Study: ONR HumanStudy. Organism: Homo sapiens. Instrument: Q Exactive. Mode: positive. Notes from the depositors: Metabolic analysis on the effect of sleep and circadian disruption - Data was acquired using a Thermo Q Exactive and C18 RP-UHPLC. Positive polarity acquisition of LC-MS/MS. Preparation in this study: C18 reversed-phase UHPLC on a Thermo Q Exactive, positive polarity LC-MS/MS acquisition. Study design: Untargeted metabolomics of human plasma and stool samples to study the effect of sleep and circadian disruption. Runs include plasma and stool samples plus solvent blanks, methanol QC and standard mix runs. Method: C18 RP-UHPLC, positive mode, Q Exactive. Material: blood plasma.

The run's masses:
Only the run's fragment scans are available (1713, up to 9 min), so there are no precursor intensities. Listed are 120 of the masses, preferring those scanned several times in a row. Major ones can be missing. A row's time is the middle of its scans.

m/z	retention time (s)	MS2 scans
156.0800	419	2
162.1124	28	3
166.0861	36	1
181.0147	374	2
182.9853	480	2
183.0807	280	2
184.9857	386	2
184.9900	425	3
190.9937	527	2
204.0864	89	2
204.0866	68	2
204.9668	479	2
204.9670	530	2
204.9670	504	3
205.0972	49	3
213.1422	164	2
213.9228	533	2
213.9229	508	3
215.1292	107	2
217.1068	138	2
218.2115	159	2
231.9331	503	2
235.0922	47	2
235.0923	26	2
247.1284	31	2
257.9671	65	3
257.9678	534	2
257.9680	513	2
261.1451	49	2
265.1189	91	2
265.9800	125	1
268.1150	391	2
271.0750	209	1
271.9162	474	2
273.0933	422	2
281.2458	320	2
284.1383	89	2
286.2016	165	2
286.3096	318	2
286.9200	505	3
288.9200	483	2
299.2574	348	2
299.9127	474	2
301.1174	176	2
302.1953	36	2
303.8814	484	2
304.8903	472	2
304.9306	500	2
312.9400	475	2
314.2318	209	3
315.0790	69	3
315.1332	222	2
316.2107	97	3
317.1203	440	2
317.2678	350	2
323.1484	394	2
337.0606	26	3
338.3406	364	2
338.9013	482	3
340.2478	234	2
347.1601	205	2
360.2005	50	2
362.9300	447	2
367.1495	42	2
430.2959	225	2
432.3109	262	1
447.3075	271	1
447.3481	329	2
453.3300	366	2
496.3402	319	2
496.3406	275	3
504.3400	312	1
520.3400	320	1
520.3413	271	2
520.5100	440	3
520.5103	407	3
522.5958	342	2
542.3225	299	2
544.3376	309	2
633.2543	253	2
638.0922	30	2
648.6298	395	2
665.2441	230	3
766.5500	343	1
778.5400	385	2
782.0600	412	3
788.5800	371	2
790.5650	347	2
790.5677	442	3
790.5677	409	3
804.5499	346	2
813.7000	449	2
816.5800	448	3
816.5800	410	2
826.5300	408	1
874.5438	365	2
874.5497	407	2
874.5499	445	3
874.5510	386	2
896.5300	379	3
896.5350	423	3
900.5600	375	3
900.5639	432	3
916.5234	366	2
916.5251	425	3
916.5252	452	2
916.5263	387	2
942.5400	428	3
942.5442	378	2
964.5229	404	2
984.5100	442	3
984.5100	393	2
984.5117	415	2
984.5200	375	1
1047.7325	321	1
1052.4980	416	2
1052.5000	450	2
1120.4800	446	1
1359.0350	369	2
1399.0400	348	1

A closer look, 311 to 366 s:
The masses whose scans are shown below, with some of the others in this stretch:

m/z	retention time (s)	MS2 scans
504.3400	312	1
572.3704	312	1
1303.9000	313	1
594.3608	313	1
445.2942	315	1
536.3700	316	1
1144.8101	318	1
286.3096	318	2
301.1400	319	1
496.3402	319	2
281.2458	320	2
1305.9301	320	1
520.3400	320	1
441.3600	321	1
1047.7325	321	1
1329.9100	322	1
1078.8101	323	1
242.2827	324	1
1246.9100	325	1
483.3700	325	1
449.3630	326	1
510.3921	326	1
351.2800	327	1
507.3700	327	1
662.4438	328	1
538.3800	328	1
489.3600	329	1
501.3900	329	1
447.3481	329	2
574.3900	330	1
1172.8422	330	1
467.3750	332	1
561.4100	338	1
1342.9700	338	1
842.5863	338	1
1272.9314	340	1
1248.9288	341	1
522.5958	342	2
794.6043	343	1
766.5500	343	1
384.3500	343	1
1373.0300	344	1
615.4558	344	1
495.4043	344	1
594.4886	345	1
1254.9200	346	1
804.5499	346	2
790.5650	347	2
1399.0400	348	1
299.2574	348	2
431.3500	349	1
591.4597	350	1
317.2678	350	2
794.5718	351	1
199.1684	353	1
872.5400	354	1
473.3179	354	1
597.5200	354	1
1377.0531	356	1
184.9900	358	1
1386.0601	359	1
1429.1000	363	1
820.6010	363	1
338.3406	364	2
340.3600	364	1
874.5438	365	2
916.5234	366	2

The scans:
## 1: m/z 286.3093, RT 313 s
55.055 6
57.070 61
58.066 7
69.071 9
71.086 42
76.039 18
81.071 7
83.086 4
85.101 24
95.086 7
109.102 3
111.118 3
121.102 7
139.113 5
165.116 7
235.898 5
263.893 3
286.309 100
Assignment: Ion C18H40NO+, likely [M+H]+ of C18H39NO; structure open. (p = 0.90).
Fragment ions: 55.055 C4H7+; 57.070 C4H9+; 58.066 C3H8N+; 69.071 C5H9+; 71.086 C5H11+; 81.071 C6H9+; 83.086 C6H11+; 85.101 C6H13+; 95.086 C7H11+; 286.309 precursor

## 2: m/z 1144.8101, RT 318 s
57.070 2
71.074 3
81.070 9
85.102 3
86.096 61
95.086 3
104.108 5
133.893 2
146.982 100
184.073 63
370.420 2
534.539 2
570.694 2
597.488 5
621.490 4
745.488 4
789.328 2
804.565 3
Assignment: By mass alone: 104.108 C5H14NO+, 86.096 C5H12N+, 81.070 C6H9+. No confident formula. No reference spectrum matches.

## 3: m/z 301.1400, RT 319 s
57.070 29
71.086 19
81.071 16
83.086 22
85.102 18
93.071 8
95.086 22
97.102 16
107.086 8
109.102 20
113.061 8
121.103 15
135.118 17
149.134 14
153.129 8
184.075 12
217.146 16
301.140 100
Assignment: By mass alone: 107.086 C8H11+, 97.102 C7H13+, 95.086 C7H11+, 93.071 C7H9+, 85.102 C6H13+, 83.086 C6H11+, 81.071 C6H9+, 71.086 C5H11+, 57.070 C4H9+. No confident formula. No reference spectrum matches.

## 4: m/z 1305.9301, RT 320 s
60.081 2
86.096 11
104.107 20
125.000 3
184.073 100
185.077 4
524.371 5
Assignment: By mass alone: 104.107 C5H14NO+, 86.096 C5H12N+. No confident formula. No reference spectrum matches.

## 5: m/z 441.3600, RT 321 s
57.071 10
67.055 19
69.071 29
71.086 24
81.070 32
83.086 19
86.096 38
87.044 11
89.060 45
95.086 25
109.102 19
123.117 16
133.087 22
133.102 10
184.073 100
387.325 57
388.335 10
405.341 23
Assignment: By mass alone: 133.102 C10H13+, 123.117 C9H15+, 95.086 C7H11+, 89.060 C4H9O2+, 87.044 C4H7O2+, 86.096 C5H12N+, 83.086 C6H11+, 81.070 C6H9+, 71.086 C5H11+, 69.071 C5H9+, 67.055 C5H7+, 57.071 C4H9+. No confident formula. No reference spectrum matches.

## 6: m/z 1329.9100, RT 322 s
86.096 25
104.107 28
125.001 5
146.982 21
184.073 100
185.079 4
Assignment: By mass alone: 104.107 C5H14NO+, 86.096 C5H12N+. No confident formula. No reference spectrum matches.

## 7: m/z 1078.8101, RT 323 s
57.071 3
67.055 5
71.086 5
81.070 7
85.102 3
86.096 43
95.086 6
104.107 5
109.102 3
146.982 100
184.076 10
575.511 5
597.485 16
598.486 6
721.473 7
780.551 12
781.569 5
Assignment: By mass alone: 104.107 C5H14NO+, 95.086 C7H11+, 86.096 C5H12N+, 81.070 C6H9+, 67.055 C5H7+. No confident formula. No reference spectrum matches.

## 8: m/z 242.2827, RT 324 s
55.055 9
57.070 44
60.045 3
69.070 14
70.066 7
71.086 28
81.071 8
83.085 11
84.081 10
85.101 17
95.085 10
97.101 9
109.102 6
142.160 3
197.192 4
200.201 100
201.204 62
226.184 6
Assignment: By mass alone: 85.101 C6H13+, 71.086 C5H11+, 57.070 C4H9+. No confident formula. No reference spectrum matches.

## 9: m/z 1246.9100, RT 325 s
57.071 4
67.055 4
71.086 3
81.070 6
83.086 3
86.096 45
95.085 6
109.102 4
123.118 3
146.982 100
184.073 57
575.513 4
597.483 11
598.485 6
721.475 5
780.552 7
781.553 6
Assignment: By mass alone: 95.085 C7H11+, 86.096 C5H12N+, 81.070 C6H9+. No confident formula. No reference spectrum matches.

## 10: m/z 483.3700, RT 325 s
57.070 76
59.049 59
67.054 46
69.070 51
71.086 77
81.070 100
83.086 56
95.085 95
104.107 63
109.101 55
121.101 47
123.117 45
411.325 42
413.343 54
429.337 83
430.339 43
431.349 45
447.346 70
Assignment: Mass differences fit 3 H2O to 429.337. By mass alone: 123.117 C9H15+, 121.101 C9H13+, 109.101 C8H13+, 104.107 C5H14NO+, 95.085 C7H11+, 83.086 C6H11+, 81.070 C6H9+, 71.086 C5H11+, 69.070 C5H9+, 67.054 C5H7+, 59.049 C3H7O+, 57.070 C4H9+. No confident formula. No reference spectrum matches.

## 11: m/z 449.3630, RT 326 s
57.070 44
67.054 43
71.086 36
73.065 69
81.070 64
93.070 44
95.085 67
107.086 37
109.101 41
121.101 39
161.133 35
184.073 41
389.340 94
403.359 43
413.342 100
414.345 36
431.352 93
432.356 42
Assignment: Mass differences fit H2O to 431.352, 2 H2O to 413.342, CH2O2 to 403.359, C2H4O2 to 389.340. By mass alone: 161.133 C12H17+, 121.101 C9H13+, 109.101 C8H13+, 107.086 C8H11+, 95.085 C7H11+, 93.070 C7H9+, 81.070 C6H9+, 71.086 C5H11+, 67.054 C5H7+, 57.070 C4H9+. No confident formula. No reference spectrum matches. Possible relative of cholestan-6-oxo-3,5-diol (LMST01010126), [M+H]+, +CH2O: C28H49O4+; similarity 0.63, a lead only.

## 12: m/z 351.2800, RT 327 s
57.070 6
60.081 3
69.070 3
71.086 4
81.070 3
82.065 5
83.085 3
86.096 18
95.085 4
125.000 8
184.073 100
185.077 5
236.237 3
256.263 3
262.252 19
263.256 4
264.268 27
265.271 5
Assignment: By mass alone: 86.096 C5H12N+, 82.065 C5H8N+, 57.070 C4H9+. No confident formula. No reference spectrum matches.

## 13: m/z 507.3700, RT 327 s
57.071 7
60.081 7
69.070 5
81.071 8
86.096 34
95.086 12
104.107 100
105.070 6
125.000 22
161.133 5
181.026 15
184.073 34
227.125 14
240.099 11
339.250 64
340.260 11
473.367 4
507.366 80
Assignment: By mass alone: 105.070 C8H9+, 104.107 C5H14NO+, 95.086 C7H11+, 86.096 C5H12N+, 81.071 C6H9+, 60.081 C3H10N+, 57.071 C4H9+. No confident formula. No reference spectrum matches.

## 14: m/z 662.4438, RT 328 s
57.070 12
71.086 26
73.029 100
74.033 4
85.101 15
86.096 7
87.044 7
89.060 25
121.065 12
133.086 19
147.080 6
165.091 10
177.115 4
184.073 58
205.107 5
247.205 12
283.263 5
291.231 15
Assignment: By mass alone: 89.060 C4H9O2+, 87.044 C4H7O2+, 86.096 C5H12N+, 85.101 C6H13+, 73.029 C3H5O2+, 71.086 C5H11+, 57.070 C4H9+. No confident formula. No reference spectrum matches.

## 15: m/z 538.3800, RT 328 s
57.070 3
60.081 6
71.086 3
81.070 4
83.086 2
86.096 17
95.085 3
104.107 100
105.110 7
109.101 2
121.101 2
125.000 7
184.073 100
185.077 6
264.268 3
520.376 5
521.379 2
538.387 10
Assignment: Tentatively the lipid LPC 19:1 (C27H54NO7P, [M+H]+). What was isolated is the M+2 isotope of that ion. (p = 0.64)

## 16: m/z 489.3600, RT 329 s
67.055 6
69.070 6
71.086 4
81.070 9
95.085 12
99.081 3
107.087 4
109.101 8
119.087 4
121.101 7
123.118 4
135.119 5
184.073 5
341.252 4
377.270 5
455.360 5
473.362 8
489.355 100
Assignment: By mass alone: 121.101 C9H13+, 109.101 C8H13+, 99.081 C6H11O+, 95.085 C7H11+, 81.070 C6H9+, 71.086 C5H11+, 69.070 C5H9+, 67.055 C5H7+. No confident formula. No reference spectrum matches.

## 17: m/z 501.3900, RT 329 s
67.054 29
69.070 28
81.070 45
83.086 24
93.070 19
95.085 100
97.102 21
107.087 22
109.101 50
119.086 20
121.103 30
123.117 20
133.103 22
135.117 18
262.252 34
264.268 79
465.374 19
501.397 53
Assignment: Tentative composition C32H53O4+. (p = 0.69).
Fragment ions: 67.054 C5H7+; 69.070 C5H9+; 81.070 C6H9+; 83.086 C6H11+; 93.070 C7H9+; 95.085 C7H11+; 109.101 C8H13+; 119.086 C9H11+; 123.117 C9H15+; 135.117 C10H15+; 465.374 C32H49O2+; 501.397 precursor

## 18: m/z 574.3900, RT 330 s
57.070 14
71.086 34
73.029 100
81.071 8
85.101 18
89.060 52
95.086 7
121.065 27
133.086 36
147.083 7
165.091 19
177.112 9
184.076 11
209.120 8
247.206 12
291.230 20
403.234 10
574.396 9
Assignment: Tentatively CCCCCCCCCc1ccc(OCCOCCOCCOCCOCCOCCOCCC(=O)O)cc1 or a related isomer (C30H52O9, [M+NH4]+). (p = 0.52).
Candidates for C30H52O9 [M+NH4]+, with the chance of each: CCCCCCCCCc1ccc(OCCOCCOCCOCCOCCOCCOCCC(=O)O)cc1 (21%); CCCCCCCCCc1ccc(OCCOCCOCCOCCOCCOCCOCCOC=O)cc1 (in silico) (5%); none of these (74%)
Fragment ions: 57.070 C4H9+; 71.086 C5H11+; 73.029 C3H5O2+; 81.071 C6H9+; 85.101 C6H13+; 89.060 C4H9O2+; 95.086 C7H11+; 121.065 C8H9O+; 133.086 C6H13O3+; 165.091 C10H13O2+; 177.112 C8H17O4+; 184.076 C12H10NO+; 247.206 C17H27O+; 291.230 C19H31O2+; 403.234 C20H35O8+; 574.396 precursor

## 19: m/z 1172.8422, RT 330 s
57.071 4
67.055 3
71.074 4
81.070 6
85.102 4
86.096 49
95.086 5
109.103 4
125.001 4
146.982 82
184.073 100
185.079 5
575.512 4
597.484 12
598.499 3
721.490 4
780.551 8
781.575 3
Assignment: By mass alone: 86.096 C5H12N+, 81.070 C6H9+. No confident formula. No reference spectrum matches.

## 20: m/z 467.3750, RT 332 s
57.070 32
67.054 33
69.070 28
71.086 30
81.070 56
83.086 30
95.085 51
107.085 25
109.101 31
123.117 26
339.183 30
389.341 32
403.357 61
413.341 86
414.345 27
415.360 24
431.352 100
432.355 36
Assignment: Composition C28H51O5+; not identified further. This scan alone may not settle the call. (p = 0.96).
Fragment ions: 57.070 C4H9+; 67.054 C5H7+; 69.070 C5H9+; 71.086 C5H11+; 81.070 C6H9+; 83.086 C6H11+; 95.085 C7H11+; 107.085 C8H11+; 109.101 C8H13+; 123.117 C9H15+; 389.341 C26H45O2+; 403.357 C27H47O2+; 413.341 C28H45O2+; 431.352 C28H47O3+

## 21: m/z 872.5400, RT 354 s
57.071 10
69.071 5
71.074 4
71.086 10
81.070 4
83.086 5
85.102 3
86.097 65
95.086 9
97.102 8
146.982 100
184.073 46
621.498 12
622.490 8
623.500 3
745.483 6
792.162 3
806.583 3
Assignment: By mass alone: 97.102 C7H13+, 95.086 C7H11+, 86.097 C5H12N+, 83.086 C6H11+, 71.086 C5H11+, 57.071 C4H9+. No confident formula. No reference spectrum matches.

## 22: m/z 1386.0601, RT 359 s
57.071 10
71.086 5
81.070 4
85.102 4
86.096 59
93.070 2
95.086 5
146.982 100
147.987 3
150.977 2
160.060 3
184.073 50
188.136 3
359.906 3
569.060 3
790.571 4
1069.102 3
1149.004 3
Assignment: By mass alone: 95.086 C7H11+, 86.096 C5H12N+, 57.071 C4H9+. No confident formula. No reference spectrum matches.

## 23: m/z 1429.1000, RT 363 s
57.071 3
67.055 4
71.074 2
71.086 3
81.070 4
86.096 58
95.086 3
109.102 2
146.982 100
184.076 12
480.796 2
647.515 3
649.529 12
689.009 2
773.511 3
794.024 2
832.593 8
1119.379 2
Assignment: Probably PC 30:0, C38H76NO8P, as [2M+NH4]+. This ion alone may not settle the call. (p = 0.73).
Fragment ions: 67.055 C5H7+; 81.070 C6H9+; 86.096 C5H12N+

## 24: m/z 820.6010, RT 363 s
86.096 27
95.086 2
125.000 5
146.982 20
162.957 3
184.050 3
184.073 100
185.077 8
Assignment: Tentatively the lipid PC 36:2;O2 (C44H84NO10P, [M+H]+). What was isolated is the M+2 isotope of that ion. (p = 0.52)

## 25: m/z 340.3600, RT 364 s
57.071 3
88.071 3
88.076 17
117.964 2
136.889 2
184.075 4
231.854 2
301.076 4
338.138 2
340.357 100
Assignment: By mass alone: 88.076 C4H10NO+, 57.071 C4H9+. No confident formula. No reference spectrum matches.

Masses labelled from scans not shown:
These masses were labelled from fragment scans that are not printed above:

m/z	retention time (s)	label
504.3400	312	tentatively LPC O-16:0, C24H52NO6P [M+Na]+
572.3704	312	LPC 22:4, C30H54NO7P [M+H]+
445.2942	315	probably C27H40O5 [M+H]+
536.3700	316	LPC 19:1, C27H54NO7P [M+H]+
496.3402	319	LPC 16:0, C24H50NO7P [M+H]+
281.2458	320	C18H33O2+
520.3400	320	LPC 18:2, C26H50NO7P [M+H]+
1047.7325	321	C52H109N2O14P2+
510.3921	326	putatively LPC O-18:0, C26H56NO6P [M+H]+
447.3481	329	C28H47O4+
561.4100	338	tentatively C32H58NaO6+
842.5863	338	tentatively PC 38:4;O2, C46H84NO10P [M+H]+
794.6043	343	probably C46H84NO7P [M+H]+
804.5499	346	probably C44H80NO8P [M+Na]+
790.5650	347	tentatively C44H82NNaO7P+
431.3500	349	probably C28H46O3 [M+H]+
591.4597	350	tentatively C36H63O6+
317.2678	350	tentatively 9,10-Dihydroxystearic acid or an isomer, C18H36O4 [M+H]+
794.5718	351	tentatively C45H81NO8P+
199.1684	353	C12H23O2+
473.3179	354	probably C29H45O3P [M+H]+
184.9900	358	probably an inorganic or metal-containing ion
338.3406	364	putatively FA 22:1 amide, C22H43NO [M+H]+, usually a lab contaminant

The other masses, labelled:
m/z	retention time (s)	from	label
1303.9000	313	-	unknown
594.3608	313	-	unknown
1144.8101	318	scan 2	unknown
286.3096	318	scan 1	probably C18H39NO [M+H]+
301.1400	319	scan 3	unknown
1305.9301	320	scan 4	unknown
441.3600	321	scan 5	unknown
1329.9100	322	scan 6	unknown
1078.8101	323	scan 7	unknown
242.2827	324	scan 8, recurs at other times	unknown (perhaps background, or a peak's tail)
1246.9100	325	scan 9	unknown
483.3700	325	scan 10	unknown
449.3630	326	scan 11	unknown
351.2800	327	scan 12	unknown
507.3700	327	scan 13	unknown
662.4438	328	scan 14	unknown
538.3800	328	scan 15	perhaps an isotope peak of C27H55NO7P+
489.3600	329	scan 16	unknown
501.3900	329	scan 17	tentatively C32H53O4+
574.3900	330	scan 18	tentatively CCCCCCCCCc1ccc(OCCOCCOCCOCCOCCOCCOCCC(=O)O)cc1 or an isomer, C30H52O9 [M+NH4]+, usually a lab contaminant
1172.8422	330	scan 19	unknown
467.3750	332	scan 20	probably C28H51O5+
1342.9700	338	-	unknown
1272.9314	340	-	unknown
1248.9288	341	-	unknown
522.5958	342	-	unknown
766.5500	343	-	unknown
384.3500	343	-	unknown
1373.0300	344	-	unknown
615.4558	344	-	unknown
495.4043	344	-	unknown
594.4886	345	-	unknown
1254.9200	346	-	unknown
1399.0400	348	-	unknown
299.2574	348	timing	probably [M+H-H2O]+ of the molecule that gives 317.2678 (tentatively 9,10-Dihydroxystearic acid or an isomer)
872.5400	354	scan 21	unknown
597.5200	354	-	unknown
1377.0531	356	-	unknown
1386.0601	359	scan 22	unknown
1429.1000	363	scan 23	likely PC 30:0, C38H76NO8P [2M+NH4]+
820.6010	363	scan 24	perhaps an isotope peak of C44H85NO10P+
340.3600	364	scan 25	unknown
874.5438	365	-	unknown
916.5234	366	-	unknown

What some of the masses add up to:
- At 350 s, 2 masses probably come from one molecule, tentatively 9,10-Dihydroxystearic acid or an isomer (C18H36O4): 317.2678 [M+H]+ and 299.2574 [M+H-H2O]+.